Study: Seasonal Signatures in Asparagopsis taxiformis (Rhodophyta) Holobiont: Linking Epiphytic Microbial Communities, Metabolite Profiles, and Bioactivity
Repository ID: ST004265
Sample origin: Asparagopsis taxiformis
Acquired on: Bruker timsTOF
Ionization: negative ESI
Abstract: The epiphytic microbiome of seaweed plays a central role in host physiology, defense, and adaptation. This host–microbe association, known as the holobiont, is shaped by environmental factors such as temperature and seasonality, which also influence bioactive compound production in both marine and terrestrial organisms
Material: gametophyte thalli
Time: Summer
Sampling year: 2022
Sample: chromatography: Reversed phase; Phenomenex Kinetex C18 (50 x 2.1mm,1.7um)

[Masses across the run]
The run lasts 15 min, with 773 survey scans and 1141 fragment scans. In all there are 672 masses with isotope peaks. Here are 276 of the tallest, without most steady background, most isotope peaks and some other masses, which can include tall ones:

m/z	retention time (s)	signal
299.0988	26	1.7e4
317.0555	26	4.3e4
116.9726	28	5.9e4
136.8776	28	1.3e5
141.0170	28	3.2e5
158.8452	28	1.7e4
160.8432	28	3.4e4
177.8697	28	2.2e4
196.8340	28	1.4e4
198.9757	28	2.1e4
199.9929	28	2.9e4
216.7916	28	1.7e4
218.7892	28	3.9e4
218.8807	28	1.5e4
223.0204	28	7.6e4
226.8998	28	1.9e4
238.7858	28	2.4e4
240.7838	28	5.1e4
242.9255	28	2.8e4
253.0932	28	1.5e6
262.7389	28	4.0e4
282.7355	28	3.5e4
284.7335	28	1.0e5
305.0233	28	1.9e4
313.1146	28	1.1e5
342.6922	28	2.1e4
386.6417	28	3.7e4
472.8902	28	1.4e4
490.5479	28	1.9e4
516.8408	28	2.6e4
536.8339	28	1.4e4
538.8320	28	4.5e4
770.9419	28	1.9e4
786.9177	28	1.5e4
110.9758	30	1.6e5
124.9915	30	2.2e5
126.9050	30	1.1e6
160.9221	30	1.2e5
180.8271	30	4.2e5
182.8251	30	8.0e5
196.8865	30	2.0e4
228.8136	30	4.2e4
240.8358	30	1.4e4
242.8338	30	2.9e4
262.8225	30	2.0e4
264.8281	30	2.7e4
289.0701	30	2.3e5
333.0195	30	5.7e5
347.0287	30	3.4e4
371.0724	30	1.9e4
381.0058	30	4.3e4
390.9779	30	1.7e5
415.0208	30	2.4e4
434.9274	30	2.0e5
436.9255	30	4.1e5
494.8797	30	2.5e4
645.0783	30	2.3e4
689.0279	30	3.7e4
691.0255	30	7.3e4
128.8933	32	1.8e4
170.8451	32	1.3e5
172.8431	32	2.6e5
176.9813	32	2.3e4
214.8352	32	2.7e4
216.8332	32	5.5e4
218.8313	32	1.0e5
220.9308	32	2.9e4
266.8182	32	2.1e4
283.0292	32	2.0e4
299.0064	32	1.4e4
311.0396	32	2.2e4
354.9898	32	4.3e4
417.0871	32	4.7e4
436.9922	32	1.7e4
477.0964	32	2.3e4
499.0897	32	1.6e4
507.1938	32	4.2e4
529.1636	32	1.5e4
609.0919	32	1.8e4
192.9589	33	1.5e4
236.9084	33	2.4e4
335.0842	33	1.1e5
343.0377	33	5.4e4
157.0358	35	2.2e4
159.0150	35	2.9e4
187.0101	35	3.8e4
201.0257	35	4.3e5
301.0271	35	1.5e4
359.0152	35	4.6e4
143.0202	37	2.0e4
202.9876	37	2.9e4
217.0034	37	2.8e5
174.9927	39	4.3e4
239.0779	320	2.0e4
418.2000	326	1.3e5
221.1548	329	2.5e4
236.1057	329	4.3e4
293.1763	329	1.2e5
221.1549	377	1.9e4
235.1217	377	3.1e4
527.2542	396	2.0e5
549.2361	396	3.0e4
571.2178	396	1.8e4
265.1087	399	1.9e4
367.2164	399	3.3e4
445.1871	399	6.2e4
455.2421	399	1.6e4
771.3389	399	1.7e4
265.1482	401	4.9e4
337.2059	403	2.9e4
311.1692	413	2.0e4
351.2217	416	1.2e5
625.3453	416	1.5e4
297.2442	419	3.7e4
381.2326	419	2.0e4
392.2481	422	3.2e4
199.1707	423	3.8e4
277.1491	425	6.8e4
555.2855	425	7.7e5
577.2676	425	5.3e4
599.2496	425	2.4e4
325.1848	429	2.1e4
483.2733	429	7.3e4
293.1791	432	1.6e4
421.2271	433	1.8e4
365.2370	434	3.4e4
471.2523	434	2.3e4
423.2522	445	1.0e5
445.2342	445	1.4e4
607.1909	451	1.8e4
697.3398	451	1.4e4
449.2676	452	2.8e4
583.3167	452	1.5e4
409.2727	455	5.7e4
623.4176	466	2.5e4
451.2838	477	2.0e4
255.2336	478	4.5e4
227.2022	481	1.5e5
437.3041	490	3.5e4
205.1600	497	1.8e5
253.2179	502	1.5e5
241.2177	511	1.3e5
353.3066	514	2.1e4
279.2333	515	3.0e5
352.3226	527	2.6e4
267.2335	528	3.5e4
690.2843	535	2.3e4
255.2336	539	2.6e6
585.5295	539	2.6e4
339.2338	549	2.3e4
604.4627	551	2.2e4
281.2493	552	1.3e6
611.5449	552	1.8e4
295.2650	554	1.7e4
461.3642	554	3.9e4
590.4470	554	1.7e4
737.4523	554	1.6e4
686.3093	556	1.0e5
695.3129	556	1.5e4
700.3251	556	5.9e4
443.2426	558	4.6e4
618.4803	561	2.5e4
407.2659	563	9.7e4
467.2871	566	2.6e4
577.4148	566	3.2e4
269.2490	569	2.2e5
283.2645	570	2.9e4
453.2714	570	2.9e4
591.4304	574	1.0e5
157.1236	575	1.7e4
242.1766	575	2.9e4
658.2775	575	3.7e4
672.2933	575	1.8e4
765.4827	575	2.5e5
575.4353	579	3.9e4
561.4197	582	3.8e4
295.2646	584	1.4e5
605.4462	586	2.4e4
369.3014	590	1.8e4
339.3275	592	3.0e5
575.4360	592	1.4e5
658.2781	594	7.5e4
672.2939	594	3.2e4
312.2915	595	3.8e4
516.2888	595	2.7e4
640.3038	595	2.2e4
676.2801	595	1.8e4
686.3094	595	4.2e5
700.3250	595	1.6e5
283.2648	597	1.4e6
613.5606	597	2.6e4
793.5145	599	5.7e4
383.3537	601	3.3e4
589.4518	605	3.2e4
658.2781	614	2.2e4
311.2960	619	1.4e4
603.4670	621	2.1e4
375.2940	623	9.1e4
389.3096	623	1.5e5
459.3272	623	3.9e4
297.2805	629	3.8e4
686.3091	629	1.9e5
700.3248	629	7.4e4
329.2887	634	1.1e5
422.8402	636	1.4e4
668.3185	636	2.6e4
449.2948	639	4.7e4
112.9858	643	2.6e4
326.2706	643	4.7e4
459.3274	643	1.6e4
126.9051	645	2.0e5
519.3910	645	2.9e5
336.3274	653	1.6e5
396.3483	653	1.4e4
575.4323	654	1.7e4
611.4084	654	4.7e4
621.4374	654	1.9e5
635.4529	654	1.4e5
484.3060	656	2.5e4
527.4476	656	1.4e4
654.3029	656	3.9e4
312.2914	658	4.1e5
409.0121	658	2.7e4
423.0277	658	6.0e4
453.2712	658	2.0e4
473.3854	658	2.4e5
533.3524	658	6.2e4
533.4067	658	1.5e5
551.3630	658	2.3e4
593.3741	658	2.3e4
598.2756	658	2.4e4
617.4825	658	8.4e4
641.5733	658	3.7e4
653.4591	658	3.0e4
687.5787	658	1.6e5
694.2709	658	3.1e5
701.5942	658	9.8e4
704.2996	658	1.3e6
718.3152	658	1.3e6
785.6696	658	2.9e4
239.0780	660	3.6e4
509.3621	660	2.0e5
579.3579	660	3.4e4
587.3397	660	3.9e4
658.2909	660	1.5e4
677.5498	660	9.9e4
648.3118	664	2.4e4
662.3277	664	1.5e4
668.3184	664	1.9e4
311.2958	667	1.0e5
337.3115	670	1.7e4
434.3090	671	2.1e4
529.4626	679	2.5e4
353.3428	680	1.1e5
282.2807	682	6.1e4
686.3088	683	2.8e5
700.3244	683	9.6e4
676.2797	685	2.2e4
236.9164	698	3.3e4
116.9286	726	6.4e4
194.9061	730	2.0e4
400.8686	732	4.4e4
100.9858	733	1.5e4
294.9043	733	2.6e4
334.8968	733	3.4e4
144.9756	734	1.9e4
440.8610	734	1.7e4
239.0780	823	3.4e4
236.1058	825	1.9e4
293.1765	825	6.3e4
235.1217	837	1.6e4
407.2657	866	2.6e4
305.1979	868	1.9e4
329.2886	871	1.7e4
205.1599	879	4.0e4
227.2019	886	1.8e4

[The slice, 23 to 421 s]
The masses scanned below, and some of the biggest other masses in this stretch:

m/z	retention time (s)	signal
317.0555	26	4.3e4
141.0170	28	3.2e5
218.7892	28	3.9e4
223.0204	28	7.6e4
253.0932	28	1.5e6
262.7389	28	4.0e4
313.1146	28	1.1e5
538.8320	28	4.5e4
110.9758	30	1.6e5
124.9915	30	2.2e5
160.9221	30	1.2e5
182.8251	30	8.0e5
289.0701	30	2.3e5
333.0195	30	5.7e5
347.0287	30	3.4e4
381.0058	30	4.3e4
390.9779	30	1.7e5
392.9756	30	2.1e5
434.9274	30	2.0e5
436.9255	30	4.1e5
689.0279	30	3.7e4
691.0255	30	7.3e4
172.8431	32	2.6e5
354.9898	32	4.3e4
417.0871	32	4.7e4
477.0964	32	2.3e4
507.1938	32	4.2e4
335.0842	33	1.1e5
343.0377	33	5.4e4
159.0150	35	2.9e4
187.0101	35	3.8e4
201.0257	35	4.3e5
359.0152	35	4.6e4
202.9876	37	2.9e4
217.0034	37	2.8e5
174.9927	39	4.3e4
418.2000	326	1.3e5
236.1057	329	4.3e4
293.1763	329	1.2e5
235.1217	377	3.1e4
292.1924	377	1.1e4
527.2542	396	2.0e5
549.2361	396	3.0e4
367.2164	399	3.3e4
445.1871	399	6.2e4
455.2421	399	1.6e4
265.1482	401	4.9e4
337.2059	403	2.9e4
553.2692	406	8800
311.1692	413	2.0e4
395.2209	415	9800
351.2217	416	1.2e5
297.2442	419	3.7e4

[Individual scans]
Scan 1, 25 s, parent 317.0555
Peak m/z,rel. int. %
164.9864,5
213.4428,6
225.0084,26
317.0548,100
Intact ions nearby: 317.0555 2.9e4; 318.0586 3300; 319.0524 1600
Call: Tentatively O=S(=O)(O)CC1OC(OCC(O)CO)C(O)C(O)C1O or a related isomer (C9H18O10S, [M-H]-). A better scan would help confirm this.
Ranked candidates for C9H18O10S [M-H]-:
- O=S(=O)(O)CC1OC(OCC(O)CO)C(O)C(O)C1O, p=0.35
- O=S(=O)(O)CC1OC(OC(CO)CO)C(O)C(O)C1O, p=0.27
- none of these, p=0.38

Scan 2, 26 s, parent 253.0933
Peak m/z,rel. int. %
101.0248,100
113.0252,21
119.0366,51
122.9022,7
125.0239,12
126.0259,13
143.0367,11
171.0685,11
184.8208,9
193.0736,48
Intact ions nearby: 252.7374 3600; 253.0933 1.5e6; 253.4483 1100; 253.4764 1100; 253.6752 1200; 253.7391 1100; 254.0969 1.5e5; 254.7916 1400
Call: Ion formula C9H17O8-; adduct and structure open. A better scan would help confirm this.

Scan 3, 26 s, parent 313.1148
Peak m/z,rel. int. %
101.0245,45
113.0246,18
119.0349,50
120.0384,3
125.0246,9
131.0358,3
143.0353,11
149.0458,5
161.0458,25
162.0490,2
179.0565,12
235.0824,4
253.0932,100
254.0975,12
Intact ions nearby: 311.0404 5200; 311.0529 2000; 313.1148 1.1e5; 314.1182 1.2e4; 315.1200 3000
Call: Assigned product ions: 253.0932 C9H17O8-, 161.0458 C6H9O5-, 119.0349 C4H7O4-, 101.0245 C4H5O3-. Ion C11H21O10-, likely [M+CH3COO]- of C9H18O8; structure open.
Ranked candidates for C9H18O8 [M+CH3COO]-:
- 3-(2,3-dihydroxypropoxy)-6-(hydroxymethyl)oxane-2,4,5-triol, OCC(O)COC1C(O)OC(CO)C(O)C1O, p=0.19
- OCC(O)COC1OC(CO)C(O)C(O)C1O, p=0.12
- 2-(alpha-galactosyl)glycerol, OCC(CO)OC1OC(CO)C(O)C(O)C1O, p=0.09
- 6-(2,3-dihydroxypropoxymethyl)oxane-2,3,4,5-tetrol, OCC(O)COCC1OC(O)C(O)C(O)C1O, p=0.03
- none of these, p=0.57

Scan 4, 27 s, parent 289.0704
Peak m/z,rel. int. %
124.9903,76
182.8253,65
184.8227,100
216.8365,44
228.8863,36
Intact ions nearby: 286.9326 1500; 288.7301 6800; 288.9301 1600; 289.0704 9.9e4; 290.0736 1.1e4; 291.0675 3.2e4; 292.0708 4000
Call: Elutes with scan 3, and together they fit one molecule, C9H18O8, as [M+CH3COO]- there and [M+Cl]- here. The ion is then C9H18ClO8-.

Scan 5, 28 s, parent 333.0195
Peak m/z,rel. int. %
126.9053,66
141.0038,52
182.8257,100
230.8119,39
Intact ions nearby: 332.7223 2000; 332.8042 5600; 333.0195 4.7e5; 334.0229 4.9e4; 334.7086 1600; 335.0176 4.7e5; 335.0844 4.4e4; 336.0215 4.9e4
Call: Best ion formula, uncertain: C9H18BrO8-. A better scan would help confirm this. Some main peaks are unassigned, so the spectrum may be mixed.

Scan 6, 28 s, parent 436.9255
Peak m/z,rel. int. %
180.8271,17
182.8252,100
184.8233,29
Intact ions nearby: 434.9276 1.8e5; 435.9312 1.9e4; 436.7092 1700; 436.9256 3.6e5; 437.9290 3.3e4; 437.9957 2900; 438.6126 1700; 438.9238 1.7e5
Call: Reads as inorganic or metal-containing ion.

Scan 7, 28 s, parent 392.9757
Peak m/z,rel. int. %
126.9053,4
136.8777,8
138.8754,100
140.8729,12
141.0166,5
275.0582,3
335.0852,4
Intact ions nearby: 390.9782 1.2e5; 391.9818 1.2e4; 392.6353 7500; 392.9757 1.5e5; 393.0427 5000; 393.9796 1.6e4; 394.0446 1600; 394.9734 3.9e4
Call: Reads as inorganic or metal-containing ion.

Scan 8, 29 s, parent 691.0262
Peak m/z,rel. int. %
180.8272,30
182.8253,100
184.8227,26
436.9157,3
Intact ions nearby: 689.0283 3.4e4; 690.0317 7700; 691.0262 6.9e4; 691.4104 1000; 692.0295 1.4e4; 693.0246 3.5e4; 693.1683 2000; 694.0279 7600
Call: Reads as inorganic or metal-containing ion.

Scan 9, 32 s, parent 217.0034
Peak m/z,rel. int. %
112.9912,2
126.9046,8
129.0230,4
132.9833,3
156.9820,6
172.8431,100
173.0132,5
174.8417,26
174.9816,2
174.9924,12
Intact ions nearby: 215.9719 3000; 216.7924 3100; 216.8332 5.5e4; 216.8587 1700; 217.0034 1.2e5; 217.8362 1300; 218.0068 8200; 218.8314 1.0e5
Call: Reads as inorganic or metal-containing ion. A better scan would help confirm this.

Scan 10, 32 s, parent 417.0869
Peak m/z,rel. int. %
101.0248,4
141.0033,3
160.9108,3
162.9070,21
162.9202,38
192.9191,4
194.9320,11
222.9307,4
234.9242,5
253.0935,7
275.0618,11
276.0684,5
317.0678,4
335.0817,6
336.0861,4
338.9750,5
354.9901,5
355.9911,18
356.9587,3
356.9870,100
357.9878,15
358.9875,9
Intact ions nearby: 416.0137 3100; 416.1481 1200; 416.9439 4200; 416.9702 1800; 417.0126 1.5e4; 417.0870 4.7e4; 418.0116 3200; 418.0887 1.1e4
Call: Reads as inorganic or metal-containing ion.

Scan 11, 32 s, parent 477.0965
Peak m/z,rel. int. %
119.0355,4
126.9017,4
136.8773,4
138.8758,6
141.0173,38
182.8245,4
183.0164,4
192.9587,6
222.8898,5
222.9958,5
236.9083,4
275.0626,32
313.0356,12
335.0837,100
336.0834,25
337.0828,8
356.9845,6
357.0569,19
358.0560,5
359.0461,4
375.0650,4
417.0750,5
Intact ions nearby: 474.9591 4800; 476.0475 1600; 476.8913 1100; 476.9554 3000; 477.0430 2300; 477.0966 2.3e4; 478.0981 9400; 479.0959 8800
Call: Unassigned.

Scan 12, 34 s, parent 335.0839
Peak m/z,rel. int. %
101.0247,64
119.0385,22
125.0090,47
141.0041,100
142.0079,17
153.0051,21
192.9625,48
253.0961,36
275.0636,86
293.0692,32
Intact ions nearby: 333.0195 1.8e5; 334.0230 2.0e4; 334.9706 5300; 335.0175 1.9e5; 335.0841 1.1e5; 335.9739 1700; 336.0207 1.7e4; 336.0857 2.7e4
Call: Precursor loses C2H4O2 to 275.0636. Tentative formulas, best first: C10H15N4O9-, score 0.15. The spectrum may be mixed.

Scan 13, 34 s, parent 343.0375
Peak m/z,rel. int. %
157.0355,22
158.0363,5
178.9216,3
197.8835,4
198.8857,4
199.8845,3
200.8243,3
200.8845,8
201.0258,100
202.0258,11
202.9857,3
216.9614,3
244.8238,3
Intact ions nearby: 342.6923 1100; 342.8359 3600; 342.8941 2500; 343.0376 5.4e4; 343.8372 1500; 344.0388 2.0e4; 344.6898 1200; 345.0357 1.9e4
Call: No confident match or formula.

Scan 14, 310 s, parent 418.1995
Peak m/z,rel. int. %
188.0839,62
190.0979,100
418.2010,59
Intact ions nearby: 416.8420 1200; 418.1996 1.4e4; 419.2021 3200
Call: Best ion formula, uncertain: C22H24N7O2-. A better scan would help confirm this.

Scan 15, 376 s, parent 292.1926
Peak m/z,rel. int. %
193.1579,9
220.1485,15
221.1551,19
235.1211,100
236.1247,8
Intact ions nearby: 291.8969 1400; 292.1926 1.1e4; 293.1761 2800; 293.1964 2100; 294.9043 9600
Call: Ion C17H26NO3-, likely [M-H]- of C17H27NO3; structure open.

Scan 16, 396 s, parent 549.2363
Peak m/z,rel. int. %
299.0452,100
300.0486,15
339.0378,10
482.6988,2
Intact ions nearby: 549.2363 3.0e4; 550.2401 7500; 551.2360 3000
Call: Probably SQMG 14:0, C23H44O11S, as [M+Na-2H]-. This ion alone may not settle the call.

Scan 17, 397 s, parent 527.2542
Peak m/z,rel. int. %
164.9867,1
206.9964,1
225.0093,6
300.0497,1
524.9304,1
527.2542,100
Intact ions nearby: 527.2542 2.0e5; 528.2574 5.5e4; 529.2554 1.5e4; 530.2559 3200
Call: Elutes with scan 16, and the two masses fit one molecule, C23H44O11S, as [M+Na-2H]- there and [M-H]- here. That would make the ion C23H43O11S-.

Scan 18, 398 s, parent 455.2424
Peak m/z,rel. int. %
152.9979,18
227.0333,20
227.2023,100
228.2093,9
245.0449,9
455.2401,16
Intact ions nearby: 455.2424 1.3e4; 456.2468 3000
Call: Assigned product ions: 227.2023 C14H27O2-, 227.0333 C6H12O7P-. Ion formula C20H40O9P-; adduct and structure open. Likely class: Glycerophospholipids.

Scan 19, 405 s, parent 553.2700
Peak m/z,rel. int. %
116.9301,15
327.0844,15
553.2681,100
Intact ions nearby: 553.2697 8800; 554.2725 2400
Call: Ion formula C25H45O11S-; adduct and structure open. A better scan would help confirm this.

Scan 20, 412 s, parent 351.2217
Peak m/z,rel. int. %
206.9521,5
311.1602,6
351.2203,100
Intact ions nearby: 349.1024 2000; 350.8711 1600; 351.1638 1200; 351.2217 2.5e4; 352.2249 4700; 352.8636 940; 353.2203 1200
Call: Ion formula C17H35O5S-; adduct and structure open. A better scan would help confirm this.

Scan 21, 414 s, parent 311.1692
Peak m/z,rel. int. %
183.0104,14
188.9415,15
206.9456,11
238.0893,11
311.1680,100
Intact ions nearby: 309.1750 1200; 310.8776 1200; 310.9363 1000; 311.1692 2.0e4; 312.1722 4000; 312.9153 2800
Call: Ion formula C17H27O3S-; adduct and structure open. A better scan would help confirm this.

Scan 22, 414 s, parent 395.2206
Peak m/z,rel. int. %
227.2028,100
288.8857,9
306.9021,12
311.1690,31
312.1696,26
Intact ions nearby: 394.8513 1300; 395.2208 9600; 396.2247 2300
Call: Best ion formula, uncertain: C18H36O7P-.

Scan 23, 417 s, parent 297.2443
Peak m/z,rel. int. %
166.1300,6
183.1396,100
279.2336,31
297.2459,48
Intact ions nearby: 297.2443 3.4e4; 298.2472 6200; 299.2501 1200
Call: Precursor loses H2O to 279.2336. Assigned product ions: 279.2336 C18H31O2-, 183.1396 C11H19O2-. Probably FA 18:1;O, C18H34O3, as [M-H]-.

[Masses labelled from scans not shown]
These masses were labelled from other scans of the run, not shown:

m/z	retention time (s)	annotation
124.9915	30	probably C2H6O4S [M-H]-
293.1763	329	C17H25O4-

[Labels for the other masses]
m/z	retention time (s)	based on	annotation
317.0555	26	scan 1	tentatively O=S(=O)(O)CC1OC(OCC(O)CO)C(O)C(O)C1O or an isomer, C9H18O10S [M-H]-
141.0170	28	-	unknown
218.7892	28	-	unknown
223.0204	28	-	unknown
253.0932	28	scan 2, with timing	probably [M-H]- of the molecule that gives 313.1146 (C9H18O8)
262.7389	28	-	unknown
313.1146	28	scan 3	probably C9H18O8 [M+CH3COO]-
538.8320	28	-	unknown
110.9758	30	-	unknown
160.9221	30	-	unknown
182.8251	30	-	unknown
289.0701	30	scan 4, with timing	probably [M+Cl]- of the molecule that gives 313.1146 (C9H18O8)
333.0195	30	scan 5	tentatively C9H18BrO8- (the spectrum may be mixed)
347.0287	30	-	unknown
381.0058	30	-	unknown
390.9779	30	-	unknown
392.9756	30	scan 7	probably an inorganic or metal-containing ion
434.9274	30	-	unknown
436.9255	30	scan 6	probably an inorganic or metal-containing ion
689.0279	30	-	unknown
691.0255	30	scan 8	probably an inorganic or metal-containing ion
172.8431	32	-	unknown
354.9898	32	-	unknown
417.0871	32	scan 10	probably an inorganic or metal-containing ion
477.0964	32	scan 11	unknown
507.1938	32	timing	probably [2M-H]- of the molecule that gives 313.1146 (C9H18O8)
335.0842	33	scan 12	unknown
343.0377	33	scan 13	unknown
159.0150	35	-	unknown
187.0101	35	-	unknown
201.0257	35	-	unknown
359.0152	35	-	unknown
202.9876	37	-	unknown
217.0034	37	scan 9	probably an inorganic or metal-containing ion
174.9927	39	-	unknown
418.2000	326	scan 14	tentatively C22H24N7O2-
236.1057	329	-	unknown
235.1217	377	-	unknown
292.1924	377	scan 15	probably C17H27NO3 [M-H]-
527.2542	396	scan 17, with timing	probably [M-H]- of the molecule that gives 549.2361 (likely SQMG 14:0)
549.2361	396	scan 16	likely SQMG 14:0, C23H44O11S [M+Na-2H]-
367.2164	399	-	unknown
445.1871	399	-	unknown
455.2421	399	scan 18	C20H40O9P-
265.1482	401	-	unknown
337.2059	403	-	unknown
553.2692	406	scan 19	probably C25H45O11S-
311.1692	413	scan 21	probably C17H27O3S-
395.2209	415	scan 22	tentatively C18H36O7P-
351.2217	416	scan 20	probably C17H35O5S-
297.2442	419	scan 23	likely FA 18:1;O, C18H34O3 [M-H]-

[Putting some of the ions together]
- At 28 s, 4 masses probably come from one molecule, C9H18O8: 313.1146 [M+CH3COO]-, 253.0932 [M-H]-, 289.0701 [M+Cl]- and 507.1938 [2M-H]-.
- At 396 s, 2 masses probably come from one molecule, likely SQMG 14:0 (C23H44O11S): 549.2361 [M+Na-2H]- and 527.2542 [M-H]-.